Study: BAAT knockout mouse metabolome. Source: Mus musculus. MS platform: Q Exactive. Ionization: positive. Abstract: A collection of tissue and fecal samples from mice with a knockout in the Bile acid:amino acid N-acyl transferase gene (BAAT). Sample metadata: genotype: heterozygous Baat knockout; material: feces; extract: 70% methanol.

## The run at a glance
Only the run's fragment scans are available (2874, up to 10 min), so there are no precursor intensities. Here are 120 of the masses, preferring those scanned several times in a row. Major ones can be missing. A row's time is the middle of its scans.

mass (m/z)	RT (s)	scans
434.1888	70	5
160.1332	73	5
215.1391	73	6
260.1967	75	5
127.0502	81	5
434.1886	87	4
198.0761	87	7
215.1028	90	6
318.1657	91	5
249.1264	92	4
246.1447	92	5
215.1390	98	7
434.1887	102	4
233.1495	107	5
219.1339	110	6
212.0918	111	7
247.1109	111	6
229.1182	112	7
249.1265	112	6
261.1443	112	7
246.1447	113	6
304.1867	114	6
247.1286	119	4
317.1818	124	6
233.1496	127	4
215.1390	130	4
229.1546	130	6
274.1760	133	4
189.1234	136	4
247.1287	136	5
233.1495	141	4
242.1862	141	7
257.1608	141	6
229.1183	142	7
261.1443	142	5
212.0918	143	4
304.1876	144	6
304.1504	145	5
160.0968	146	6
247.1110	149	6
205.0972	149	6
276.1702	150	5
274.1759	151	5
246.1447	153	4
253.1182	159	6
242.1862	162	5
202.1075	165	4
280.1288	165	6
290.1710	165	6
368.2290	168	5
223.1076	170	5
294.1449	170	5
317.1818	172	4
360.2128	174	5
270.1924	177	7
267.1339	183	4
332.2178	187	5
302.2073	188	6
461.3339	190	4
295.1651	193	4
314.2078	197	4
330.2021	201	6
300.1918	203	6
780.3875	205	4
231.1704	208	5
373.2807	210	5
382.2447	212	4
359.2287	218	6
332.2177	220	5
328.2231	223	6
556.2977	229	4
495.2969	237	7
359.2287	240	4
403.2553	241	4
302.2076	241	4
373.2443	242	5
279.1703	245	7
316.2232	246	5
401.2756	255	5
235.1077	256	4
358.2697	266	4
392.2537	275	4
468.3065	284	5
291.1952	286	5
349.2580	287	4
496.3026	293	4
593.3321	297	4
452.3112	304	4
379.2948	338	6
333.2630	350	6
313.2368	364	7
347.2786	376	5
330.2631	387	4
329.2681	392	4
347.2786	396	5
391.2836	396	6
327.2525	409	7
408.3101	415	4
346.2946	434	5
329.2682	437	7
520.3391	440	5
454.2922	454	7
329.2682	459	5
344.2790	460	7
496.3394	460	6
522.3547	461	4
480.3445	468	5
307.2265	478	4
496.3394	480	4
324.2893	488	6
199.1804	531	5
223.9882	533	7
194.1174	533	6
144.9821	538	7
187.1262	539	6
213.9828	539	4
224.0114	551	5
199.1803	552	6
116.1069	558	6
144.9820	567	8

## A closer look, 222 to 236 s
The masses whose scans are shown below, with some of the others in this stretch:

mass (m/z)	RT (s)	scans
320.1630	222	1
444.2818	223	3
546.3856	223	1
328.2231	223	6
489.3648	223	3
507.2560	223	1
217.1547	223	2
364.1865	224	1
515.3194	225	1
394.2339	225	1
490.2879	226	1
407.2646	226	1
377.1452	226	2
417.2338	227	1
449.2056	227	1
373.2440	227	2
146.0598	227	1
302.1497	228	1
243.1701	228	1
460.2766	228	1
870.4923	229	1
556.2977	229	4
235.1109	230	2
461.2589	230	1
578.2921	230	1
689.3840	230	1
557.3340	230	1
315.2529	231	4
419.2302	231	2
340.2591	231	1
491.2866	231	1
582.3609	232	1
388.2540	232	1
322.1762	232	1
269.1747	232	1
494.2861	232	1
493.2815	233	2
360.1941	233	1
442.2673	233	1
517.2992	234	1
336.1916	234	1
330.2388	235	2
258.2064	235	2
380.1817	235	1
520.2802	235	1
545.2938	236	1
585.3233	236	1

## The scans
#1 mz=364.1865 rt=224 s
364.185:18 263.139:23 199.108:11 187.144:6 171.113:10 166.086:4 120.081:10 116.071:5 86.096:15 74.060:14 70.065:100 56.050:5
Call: Likely Thr-Pro-Phe, CC(O)C(N)C(=O)N1CCCC1C(=O)NC(Cc1ccccc1)C(=O)O or a close isomer (C18H25N3O5, [M+H]+). (p = 0.73). Class: Polypeptides.
Assigned peaks:
- 56.050 C3H6N+
- 70.065 C4H8N+
- 74.060 C3H8NO+
- 86.096 C5H12N+
- 116.071 C5H10NO2+
- 120.081 C8H10N+
- 166.086 C9H12NO2+ (loss of C9H14N2O3)
- 171.113 C8H15N2O2+ (loss of C10H11NO3)
- 187.144 C9H19N2O2+ (loss of C9H7NO3)
- 199.108 C9H15N2O3+ (loss of C9H11NO2)
- 263.139 C14H19N2O3+ (loss of C4H7NO2)
- 364.185 C18H26N3O5+ (precursor)

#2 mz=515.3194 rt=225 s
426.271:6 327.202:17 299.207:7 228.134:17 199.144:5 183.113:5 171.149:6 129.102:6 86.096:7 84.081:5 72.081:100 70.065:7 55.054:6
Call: Ion C23H43N6O7+, likely [M+H]+ of C23H42N6O7; structure open. (p = 0.81). Class: Carboxylic acids and derivatives.
Ranked candidates for C23H42N6O7 [M+H]+:
- CC(NC(=O)C(NC(=O)C(C)NC(=O)CNC(=O)C(NC(=O)C(N)C(C)C)C(C)C)C(C)C)C(=O)O (in silico), p=0.13
- other, p=0.87
Assigned peaks:
- 55.054 C4H7+
- 70.065 C4H8N+
- 72.081 C4H10N+
- 84.081 C5H10N+
- 86.096 C5H12N+
- 129.102 C6H13N2O+
- 171.149 C9H19N2O+
- 183.113 C9H15N2O2+
- 199.144 C10H19N2O2+
- 228.134 C10H18N3O3+
- 299.207 C14H27N4O3+
- 327.202 C15H27N4O4+ (loss of C8H16N2O3)
- 426.271 C20H36N5O5+ (loss of C3H7NO2)

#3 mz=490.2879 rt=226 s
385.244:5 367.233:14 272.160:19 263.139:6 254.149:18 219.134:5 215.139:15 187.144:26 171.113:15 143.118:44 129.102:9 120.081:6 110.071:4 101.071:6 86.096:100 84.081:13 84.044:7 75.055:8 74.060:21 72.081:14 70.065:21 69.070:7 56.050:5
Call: Best ion formula, uncertain: C21H40N5O8+. (p = 0.58).
Assigned peaks:
- 56.050 C3H6N+
- 69.070 C5H9+
- 70.065 C4H8N+
- 72.081 C4H10N+
- 74.060 C3H8NO+
- 75.055 C2H7N2O+
- 84.044 C4H6NO+
- 84.081 C5H10N+
- 86.096 C5H12N+
- 101.071 C4H9N2O+
- 110.071 C5H8N3+
- 120.081 C8H10N+
- 129.102 C6H13N2O+
- 143.118 C7H15N2O+
- 171.113 C8H15N2O2+
- 187.144 C9H19N2O2+
- 215.139 C10H19N2O3+
- 219.134 C9H19N2O4+
- 254.149 C12H20N3O3+
- 263.139 C14H19N2O3+
- 272.160 C12H22N3O4+
- 385.244 C18H33N4O5+ (loss of C3H7NO3)

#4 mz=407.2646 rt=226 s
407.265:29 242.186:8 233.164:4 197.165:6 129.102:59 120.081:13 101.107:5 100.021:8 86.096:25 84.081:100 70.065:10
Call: Ion C21H35N4O4+, likely [M+H]+ of C21H34N4O4; structure open. (p = 0.98). Class: Polypeptides.
Ranked candidates for C21H34N4O4 [M+H]+:
- Lys-Leu-Phe, CC(C)CC(NC(=O)C(N)CCCCN)C(=O)NC(Cc1ccccc1)C(=O)O, p=0.17
- Lys-Ile-Phe, CCC(C)C(NC(=O)C(N)CCCCN)C(=O)NC(Cc1ccccc1)C(=O)O, p=0.12
- Leu-Lys-Phe, CC(C)CC(N)C(=O)NC(CCCCN)C(=O)NC(Cc1ccccc1)C(=O)O, p=0.05
- other, p=0.66
Assigned peaks:
- 70.065 C4H8N+
- 84.081 C5H10N+
- 86.096 C5H12N+
- 101.107 C5H13N2+
- 120.081 C8H10N+
- 129.102 C6H13N2O+
- 197.165 C11H21N2O+
- 233.164 C14H21N2O+ (loss of C7H14N2O3)
- 242.186 C12H24N3O2+ (loss of C9H11NO2)
- 407.265 C21H35N4O4+ (precursor)

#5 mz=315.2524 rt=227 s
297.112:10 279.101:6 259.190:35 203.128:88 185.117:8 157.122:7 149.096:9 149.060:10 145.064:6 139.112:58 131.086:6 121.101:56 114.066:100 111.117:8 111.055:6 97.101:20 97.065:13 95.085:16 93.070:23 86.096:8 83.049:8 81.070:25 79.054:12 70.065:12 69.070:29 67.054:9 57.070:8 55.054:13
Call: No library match. No confident formula. Mass differences fit C4H8 to 259.190. Fragments with one fitting formula: 157.122 C9H17O2+, 139.112 C9H15O+, 114.066 C4H8N3O+, 111.117 C8H15+, 111.055 C5H7N2O+, 97.101 C7H13+, 97.065 C6H9O+, 95.085 C7H11+, 93.070 C7H9+, 86.096 C5H12N+, 83.049 C5H7O+, 81.070 C6H9+, 79.054 C6H7+, 70.065 C4H8N+, 69.070 C5H9+, 67.054 C5H7+, 57.070 C4H9+, 55.054 C4H7+.

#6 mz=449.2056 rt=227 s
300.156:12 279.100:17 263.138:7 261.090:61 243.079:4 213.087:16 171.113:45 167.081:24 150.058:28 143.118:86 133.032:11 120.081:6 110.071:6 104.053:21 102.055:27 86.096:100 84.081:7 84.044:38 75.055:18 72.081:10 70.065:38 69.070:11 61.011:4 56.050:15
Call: Ion C18H33N4O7S+, likely [M+H]+ of C18H32N4O7S; structure open. (p = 0.96). Class: Polypeptides.
Ranked candidates for C18H32N4O7S [M+H]+:
- CCC(C)C(NC(=O)CN)C(=O)NC(CCC(=O)O)C(=O)NC(CCSC)C(=O)O (in silico), p=0.14
- other, p=0.86
Assigned peaks:
- 56.050 C3H6N+
- 61.011 C2H5S+
- 69.070 C5H9+
- 70.065 C4H8N+
- 72.081 C4H10N+
- 75.055 C2H7N2O+
- 84.044 C4H6NO+
- 84.081 C5H10N+
- 86.096 C5H12N+
- 102.055 C4H8NO2+
- 104.053 C4H10NS+
- 110.071 C5H8N3+
- 120.081 C8H10N+
- 133.032 C5H9O2S+
- 143.118 C7H15N2O+
- 150.058 C5H12NO2S+
- 167.081 C8H11N2O2+
- 171.113 C8H15N2O2+
- 213.087 C9H13N2O4+
- 261.090 C10H17N2O4S+ (loss of C8H16N2O3)
- 263.138 C14H19N2O3+
- 279.100 C10H19N2O5S+ (loss of C8H14N2O2)
- 300.156 C13H22N3O5+ (loss of C5H11NO2S)

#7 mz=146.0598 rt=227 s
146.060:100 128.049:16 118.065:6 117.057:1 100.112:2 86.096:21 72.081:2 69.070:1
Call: The ion is C9H8NO+. (p = 1.00). Class: Indoles and derivatives.
Assigned peaks:
- 118.065 C8H8N+ (loss of CO)
- 128.049 C9H6N+ (loss of H2O)
- 146.060 C9H8NO+ (precursor)

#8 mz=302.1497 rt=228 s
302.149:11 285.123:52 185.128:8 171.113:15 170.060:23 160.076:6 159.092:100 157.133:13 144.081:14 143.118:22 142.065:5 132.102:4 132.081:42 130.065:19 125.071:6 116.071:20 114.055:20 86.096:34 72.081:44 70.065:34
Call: Likely trp-pro, NC(Cc1c[nH]c2ccccc12)C(=O)N1CCCC1C(=O)O or a close isomer (C16H19N3O3, [M+H]+). (p = 0.80). Class: Carboxylic acids and derivatives.
Assigned peaks:
- 70.065 C4H8N+
- 72.081 C4H10N+
- 86.096 C5H12N+
- 114.055 C5H8NO2+ (loss of C11H12N2O)
- 116.071 C5H10NO2+ (loss of C11H10N2O)
- 125.071 C6H9N2O+ (loss of C10H11NO2)
- 130.065 C9H8N+ (loss of C7H12N2O3)
- 132.081 C9H10N+ (loss of C7H10N2O3)
- 132.102 C6H14NO2+ (loss of C10H6N2O)
- 142.065 C10H8N+ (loss of C6H12N2O3)
- 143.118 C7H15N2O+ (loss of C9H5NO2)
- 144.081 C10H10N+ (loss of C6H10N2O3)
- 159.092 C10H11N2+ (loss of C6H9NO3)
- 160.076 C10H10NO+ (loss of C6H10N2O2)
- 170.060 C11H8NO+ (loss of C5H12N2O2)
- 171.113 C8H15N2O2+ (loss of C8H5NO)
- 285.123 C16H17N2O3+ (loss of NH3)
- 302.149 C16H20N3O3+ (precursor)

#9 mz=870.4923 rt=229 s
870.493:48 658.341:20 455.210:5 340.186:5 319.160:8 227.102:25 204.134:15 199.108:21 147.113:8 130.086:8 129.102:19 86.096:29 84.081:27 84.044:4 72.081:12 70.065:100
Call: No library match. No confident formula. Fragments with one fitting formula: 147.113 C6H15N2O2+, 130.086 C6H12NO2+, 129.102 C6H13N2O+, 86.096 C5H12N+, 84.081 C5H10N+, 72.081 C4H10N+, 70.065 C4H8N+. Often a marker: 86.096 (leucine or isoleucine immonium), 84.081 (lysine or pipecolate immonium), 70.065 (proline immonium); isomers are possible.

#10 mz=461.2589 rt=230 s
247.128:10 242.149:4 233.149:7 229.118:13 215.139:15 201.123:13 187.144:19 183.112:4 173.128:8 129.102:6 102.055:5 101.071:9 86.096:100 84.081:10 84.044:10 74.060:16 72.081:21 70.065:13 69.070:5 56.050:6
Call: Ion C20H37N4O8+, likely [M+H]+ of C20H36N4O8; structure open. (p = 0.93).
Assigned peaks:
- 56.050 C3H6N+
- 69.070 C5H9+
- 70.065 C4H8N+
- 72.081 C4H10N+
- 74.060 C3H8NO+
- 84.044 C4H6NO+
- 84.081 C5H10N+
- 86.096 C5H12N+
- 101.071 C4H9N2O+
- 102.055 C4H8NO2+
- 129.102 C6H13N2O+
- 173.128 C8H17N2O2+
- 183.112 C9H15N2O2+
- 187.144 C9H19N2O2+
- 201.123 C9H17N2O3+
- 215.139 C10H19N2O3+
- 229.118 C10H17N2O4+
- 233.149 C10H21N2O4+
- 242.149 C11H20N3O3+
- 247.128 C10H19N2O5+

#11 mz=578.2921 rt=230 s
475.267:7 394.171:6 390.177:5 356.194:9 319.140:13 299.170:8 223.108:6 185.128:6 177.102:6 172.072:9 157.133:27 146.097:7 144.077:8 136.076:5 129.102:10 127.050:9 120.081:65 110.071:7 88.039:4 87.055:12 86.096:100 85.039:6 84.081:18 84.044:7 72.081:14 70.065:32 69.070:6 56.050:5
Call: Ion C26H40N7O8+, likely [M+H]+ of C26H39N7O8; structure open. (p = 0.91). Class: Polypeptides.
Assigned peaks:
- 56.050 C3H6N+
- 69.070 C5H9+
- 70.065 C4H8N+
- 72.081 C4H10N+
- 84.044 C4H6NO+
- 84.081 C5H10N+
- 85.039 C3H5N2O+
- 86.096 C5H12N+
- 87.055 C3H7N2O+
- 88.039 C3H6NO2+
- 110.071 C5H8N3+
- 120.081 C8H10N+
- 127.050 C5H7N2O2+
- 129.102 C6H13N2O+
- 136.076 C8H10NO+
- 144.077 C5H10N3O2+
- 146.097 C10H12N+
- 157.133 C8H17N2O+
- 172.072 C6H10N3O3+
- 177.102 C10H13N2O+
- 185.128 C9H17N2O2+
- 223.108 C11H15N2O3+
- 390.177 C18H24N5O5+ (loss of C8H16N2O3)
- 394.171 C17H24N5O6+ (loss of C9H16N2O2)
- 475.267 C23H35N6O5+ (loss of C3H5NO3)

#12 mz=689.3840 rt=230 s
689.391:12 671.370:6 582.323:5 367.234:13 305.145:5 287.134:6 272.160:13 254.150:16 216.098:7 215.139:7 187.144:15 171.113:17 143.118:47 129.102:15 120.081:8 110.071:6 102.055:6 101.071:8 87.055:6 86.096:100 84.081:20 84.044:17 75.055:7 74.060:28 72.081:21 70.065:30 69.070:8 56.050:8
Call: Ion C29H53N8O11+, likely [M+H]+ of C29H52N8O11; structure open. (p = 0.77).
Assigned peaks:
- 56.050 C3H6N+
- 69.070 C5H9+
- 70.065 C4H8N+
- 72.081 C4H10N+
- 74.060 C3H8NO+
- 75.055 C2H7N2O+
- 84.044 C4H6NO+
- 84.081 C5H10N+
- 86.096 C5H12N+
- 87.055 C3H7N2O+
- 101.071 C4H9N2O+
- 102.055 C4H8NO2+
- 110.071 C5H8N3+
- 120.081 C8H10N+
- 129.102 C6H13N2O+
- 143.118 C7H15N2O+
- 171.113 C8H15N2O2+
- 187.144 C9H19N2O2+
- 215.139 C10H19N2O3+
- 254.150 C12H20N3O3+
- 272.160 C12H22N3O4+
- 305.145 C11H21N4O6+
- 582.323 C26H44N7O8+ (loss of C3H9NO3)
- 671.370 C29H51N8O10+ (loss of H2O)

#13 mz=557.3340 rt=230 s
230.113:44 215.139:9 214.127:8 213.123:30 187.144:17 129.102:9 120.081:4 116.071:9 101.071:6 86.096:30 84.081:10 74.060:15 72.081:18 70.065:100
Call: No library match. No confident formula. Fragments with one fitting formula: 129.102 C6H13N2O+, 116.071 C5H10NO2+, 101.071 C4H9N2O+, 86.096 C5H12N+, 84.081 C5H10N+, 74.060 C3H8NO+, 72.081 C4H10N+, 70.065 C4H8N+. Often a marker: 86.096 (leucine or isoleucine immonium), 70.065 (proline immonium); isomers are possible.

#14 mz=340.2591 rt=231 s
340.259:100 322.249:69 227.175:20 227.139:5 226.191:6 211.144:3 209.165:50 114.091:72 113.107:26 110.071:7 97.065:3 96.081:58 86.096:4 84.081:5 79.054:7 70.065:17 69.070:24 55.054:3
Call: [M+H]+ of C18H33N3O3, probably O=C1CCCCCNC(=O)CCCCCNC(=O)CCCCCN1. (p = 0.74). Class: Lactams.
Ranked candidates for C18H33N3O3 [M+H]+:
- O=C1CCCCCNC(=O)CCCCCNC(=O)CCCCCN1, p=0.74
- other, p=0.26
Assigned peaks:
- 55.054 C4H7+
- 69.070 C5H9+
- 70.065 C4H8N+
- 79.054 C6H7+
- 84.081 C5H10N+
- 86.096 C5H12N+
- 96.081 C6H10N+
- 97.065 C6H9O+
- 110.071 C5H8N3+
- 113.107 C6H13N2+
- 114.091 C6H12NO+
- 209.165 C12H21N2O+ (loss of C6H13NO2)
- 211.144 C11H19N2O2+ (loss of C7H15NO)
- 226.191 C12H24N3O+ (loss of C6H10O2)
- 227.139 C11H19N2O3+ (loss of C7H15N)
- 227.175 C12H23N2O2+ (loss of C6H11NO)
- 322.249 C18H32N3O2+ (loss of H2O)
- 340.259 C18H34N3O3+ (precursor)

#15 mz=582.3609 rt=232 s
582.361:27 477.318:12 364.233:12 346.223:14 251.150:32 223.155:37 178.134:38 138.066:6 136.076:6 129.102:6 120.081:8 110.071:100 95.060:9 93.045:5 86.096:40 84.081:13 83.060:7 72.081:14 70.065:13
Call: Ion C27H48N7O7+, likely [M+H]+ of C27H47N7O7; structure open. (p = 0.97).
Assigned peaks:
- 70.065 C4H8N+
- 72.081 C4H10N+
- 83.060 C4H7N2+
- 84.081 C5H10N+
- 86.096 C5H12N+
- 93.045 C5H5N2+
- 95.060 C5H7N2+
- 110.071 C5H8N3+
- 120.081 C8H10N+
- 129.102 C6H13N2O+
- 136.076 C8H10NO+
- 138.066 C6H8N3O+
- 178.134 C10H16N3+
- 223.155 C11H19N4O+
- 251.150 C12H19N4O2+
- 346.223 C18H28N5O2+
- 477.318 C24H41N6O4+ (loss of C3H7NO3)
- 582.361 C27H48N7O7+ (precursor)

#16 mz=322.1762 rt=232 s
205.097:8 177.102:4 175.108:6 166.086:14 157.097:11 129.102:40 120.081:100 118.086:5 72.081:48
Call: [M+H]+ of C16H23N3O4; a weak lead is Val-Gly-Phe, CC(C)C(N)C(=O)NCC(=O)NC(Cc1ccccc1)C(=O)O or something close to it. (p = 0.67). Class: Polypeptides.
Assigned peaks:
- 72.081 C4H10N+
- 118.086 C5H12NO2+
- 120.081 C8H10N+
- 129.102 C6H13N2O+ (loss of C10H11NO3)
- 157.097 C7H13N2O2+ (loss of C9H11NO2)
- 166.086 C9H12NO2+ (loss of C7H12N2O2)
- 175.108 C7H15N2O3+ (loss of C9H9NO)
- 177.102 C10H13N2O+ (loss of C6H11NO3)
- 205.097 C11H13N2O2+ (loss of C5H11NO2)

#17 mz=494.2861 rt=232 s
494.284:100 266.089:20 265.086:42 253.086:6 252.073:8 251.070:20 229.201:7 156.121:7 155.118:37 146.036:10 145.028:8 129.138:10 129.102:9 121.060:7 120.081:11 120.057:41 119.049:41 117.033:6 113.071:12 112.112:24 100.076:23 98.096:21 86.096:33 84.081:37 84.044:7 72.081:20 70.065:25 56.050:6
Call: Best ion formula, uncertain: C28H37N4O4+. The selected precursor is its M+1 isotope peak. (p = 0.51)

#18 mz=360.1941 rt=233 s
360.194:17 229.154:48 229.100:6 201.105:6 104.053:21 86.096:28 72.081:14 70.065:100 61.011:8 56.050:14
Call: Ion C16H30N3O4S+, likely [M+H]+ of C16H29N3O4S; structure open. A better scan would help confirm this. (p = 0.84).
Ranked candidates for C16H29N3O4S [M+H]+:
- Met-Pro-Leu, CSCCC(N)C(=O)N1CCCC1C(=O)NC(CC(C)C)C(=O)O, p=0.16
- Met-Pro-Ile, CCC(C)C(NC(=O)C1CCCN1C(=O)C(N)CCSC)C(=O)O, p=0.13
- other, p=0.71
Assigned peaks:
- 56.050 C3H6N+
- 61.011 C2H5S+
- 70.065 C4H8N+
- 72.081 C4H10N+
- 86.096 C5H12N+
- 104.053 C4H10NS+
- 201.105 C9H17N2OS+ (loss of C7H13NO3)
- 229.100 C10H17N2O2S+ (loss of C6H13NO2)
- 229.154 C11H21N2O3+ (loss of C5H9NOS)
- 360.194 C16H30N3O4S+ (precursor)

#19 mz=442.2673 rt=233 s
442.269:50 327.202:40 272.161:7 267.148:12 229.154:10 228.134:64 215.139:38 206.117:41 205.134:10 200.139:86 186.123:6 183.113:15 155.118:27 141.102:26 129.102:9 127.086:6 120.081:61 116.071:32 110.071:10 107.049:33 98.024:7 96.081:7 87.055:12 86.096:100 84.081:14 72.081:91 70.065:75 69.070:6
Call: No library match. Candidate ion formulas, none certain: C23H37N3NaO4+ 0.09. Fragments with one fitting formula: 155.118 C8H15N2O+, 141.102 C7H13N2O+, 129.102 C6H13N2O+, 127.086 C6H11N2O+, 120.081 C8H10N+, 116.071 C5H10NO2+, 110.071 C5H8N3+, 107.049 C7H7O+, 98.024 C4H4NO2+, 96.081 C6H10N+, 87.055 C3H7N2O+, 86.096 C5H12N+, 84.081 C5H10N+, 72.081 C4H10N+, 70.065 C4H8N+, 69.070 C5H9+. Often a marker: 120.081 (phenylalanine immonium), 86.096 (leucine or isoleucine immonium), 70.065 (proline immonium); isomers are possible.

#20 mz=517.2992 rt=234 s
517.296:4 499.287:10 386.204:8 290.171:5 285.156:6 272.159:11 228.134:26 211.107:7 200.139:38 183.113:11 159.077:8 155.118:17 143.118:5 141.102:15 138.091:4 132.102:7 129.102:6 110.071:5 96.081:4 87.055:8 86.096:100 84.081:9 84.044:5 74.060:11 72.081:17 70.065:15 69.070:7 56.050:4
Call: Best ion formula, uncertain: C22H41N6O8+. (p = 0.69).
Assigned peaks:
- 56.050 C3H6N+
- 69.070 C5H9+
- 70.065 C4H8N+
- 72.081 C4H10N+
- 74.060 C3H8NO+
- 84.044 C4H6NO+
- 84.081 C5H10N+
- 86.096 C5H12N+
- 87.055 C3H7N2O+
- 96.081 C6H10N+
- 110.071 C5H8N3+
- 129.102 C6H13N2O+
- 132.102 C6H14NO2+
- 138.091 C8H12NO+
- 141.102 C7H13N2O+
- 143.118 C7H15N2O+
- 155.118 C8H15N2O+
- 159.077 C6H11N2O3+
- 183.113 C9H15N2O2+
- 200.139 C9H18N3O2+
- 211.107 C10H15N2O3+
- 228.134 C10H18N3O3+
- 272.159 C10H20N6O3+•
- 285.156 C12H21N4O4+
- 290.171 C12H24N3O5+
- 386.204 C16H28N5O6+ (loss of C6H13NO2)
- 499.287 C22H39N6O7+ (loss of H2O)
- 517.296 C22H41N6O8+ (precursor)

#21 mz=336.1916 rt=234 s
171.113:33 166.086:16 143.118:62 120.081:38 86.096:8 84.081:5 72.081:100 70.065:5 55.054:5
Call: Ion C17H26N3O4+, likely [M+H]+ of C17H25N3O4; structure open. (p = 0.96). Class: Polypeptides.
Ranked candidates for C17H25N3O4 [M+H]+:
- Ala-Val-Phe, CC(N)C(=O)NC(C(=O)NC(Cc1ccccc1)C(=O)O)C(C)C, p=0.24
- Val-Ala-Phe, CC(NC(=O)C(N)C(C)C)C(=O)NC(Cc1ccccc1)C(=O)O, p=0.22
- other, p=0.54
Assigned peaks:
- 55.054 C4H7+
- 70.065 C4H8N+
- 72.081 C4H10N+
- 84.081 C5H10N+
- 86.096 C5H12N+
- 120.081 C8H10N+
- 143.118 C7H15N2O+ (loss of C10H11NO3)
- 166.086 C9H12NO2+ (loss of C8H14N2O2)
- 171.113 C8H15N2O2+ (loss of C9H11NO2)

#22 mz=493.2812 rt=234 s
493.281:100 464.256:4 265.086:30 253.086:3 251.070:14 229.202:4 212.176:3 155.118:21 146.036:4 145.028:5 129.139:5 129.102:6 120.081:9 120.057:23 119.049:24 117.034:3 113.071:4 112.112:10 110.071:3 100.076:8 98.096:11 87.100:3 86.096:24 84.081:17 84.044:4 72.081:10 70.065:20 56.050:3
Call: Best ion formula, uncertain: C28H37N4O4+. (p = 0.50).
Ranked candidates for C28H36N4O4 [M+H]+:
- O=C1C2c3cc(ccc3OC2c2ccc(O)cc2)C2CC(O)=NCCCN1CCCCNCCCN2, p=0.21
- other, p=0.79
Assigned peaks:
- 56.050 C3H6N+
- 70.065 C4H8N+
- 72.081 C4H10N+
- 84.044 C4H6NO+
- 84.081 C5H10N+
- 86.096 C5H12N+
- 98.096 C6H12N+
- 100.076 C5H10NO+
- 110.071 C5H8N3+
- 112.112 C7H14N+
- 113.071 C5H9N2O+
- 117.034 C8H5O+
- 119.049 C8H7O+
- 120.057 C8H8O+•
- 120.081 C8H10N+
- 129.102 C6H13N2O+
- 129.139 C7H17N2+
- 145.028 C9H5O2+
- 146.036 C9H6O2+•
- 155.118 C8H15N2O+
- 212.176 C11H22N3O+
- 229.202 C11H25N4O+
- 251.070 C16H11O3+
- 253.086 C16H13O3+
- 265.086 C17H13O3+
- 493.281 C28H37N4O4+ (precursor)

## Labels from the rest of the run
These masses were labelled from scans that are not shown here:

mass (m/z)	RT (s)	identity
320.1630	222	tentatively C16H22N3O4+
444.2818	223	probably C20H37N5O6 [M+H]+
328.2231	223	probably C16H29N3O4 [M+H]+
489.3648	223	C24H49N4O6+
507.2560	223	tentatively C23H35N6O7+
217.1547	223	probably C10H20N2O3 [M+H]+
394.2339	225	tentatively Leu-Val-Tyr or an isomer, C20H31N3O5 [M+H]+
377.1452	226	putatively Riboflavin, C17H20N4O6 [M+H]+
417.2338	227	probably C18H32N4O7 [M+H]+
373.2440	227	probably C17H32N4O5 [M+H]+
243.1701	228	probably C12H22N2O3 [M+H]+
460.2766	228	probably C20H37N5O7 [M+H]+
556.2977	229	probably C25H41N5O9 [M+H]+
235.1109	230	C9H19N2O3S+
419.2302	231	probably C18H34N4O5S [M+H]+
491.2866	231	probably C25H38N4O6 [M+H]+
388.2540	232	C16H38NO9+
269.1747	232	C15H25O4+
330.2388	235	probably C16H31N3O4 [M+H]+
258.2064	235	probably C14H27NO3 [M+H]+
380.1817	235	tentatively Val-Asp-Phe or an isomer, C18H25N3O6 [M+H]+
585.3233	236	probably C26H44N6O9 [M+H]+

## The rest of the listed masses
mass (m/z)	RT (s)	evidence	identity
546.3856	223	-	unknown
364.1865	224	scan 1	likely Thr-Pro-Phe or an isomer, C18H25N3O5 [M+H]+
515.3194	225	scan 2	probably C23H42N6O7 [M+H]+
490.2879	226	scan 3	tentatively C21H40N5O8+
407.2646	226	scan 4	probably C21H34N4O4 [M+H]+
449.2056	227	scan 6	probably C18H32N4O7S [M+H]+
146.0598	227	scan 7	C9H8NO+
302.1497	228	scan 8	likely trp-pro or an isomer, C16H19N3O3 [M+H]+
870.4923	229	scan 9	unknown
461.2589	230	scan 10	probably C20H36N4O8 [M+H]+
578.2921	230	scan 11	probably C26H39N7O8 [M+H]+
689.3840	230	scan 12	probably C29H52N8O11 [M+H]+
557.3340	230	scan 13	unknown
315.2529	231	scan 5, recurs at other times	unknown (perhaps background, or a peak's tail)
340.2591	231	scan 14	likely O=C1CCCCCNC(=O)CCCCCNC(=O)CCCCCN1, C18H33N3O3 [M+H]+, usually a lab contaminant
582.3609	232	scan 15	probably C27H47N7O7 [M+H]+
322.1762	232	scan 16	tentatively Val-Gly-Phe or an isomer, C16H23N3O4 [M+H]+
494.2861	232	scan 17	perhaps an isotope peak of C28H37N4O4+
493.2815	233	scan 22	tentatively C28H37N4O4+
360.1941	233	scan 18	probably C16H29N3O4S [M+H]+
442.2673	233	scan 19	unknown
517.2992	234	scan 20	tentatively C22H41N6O8+
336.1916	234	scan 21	probably C17H25N3O4 [M+H]+
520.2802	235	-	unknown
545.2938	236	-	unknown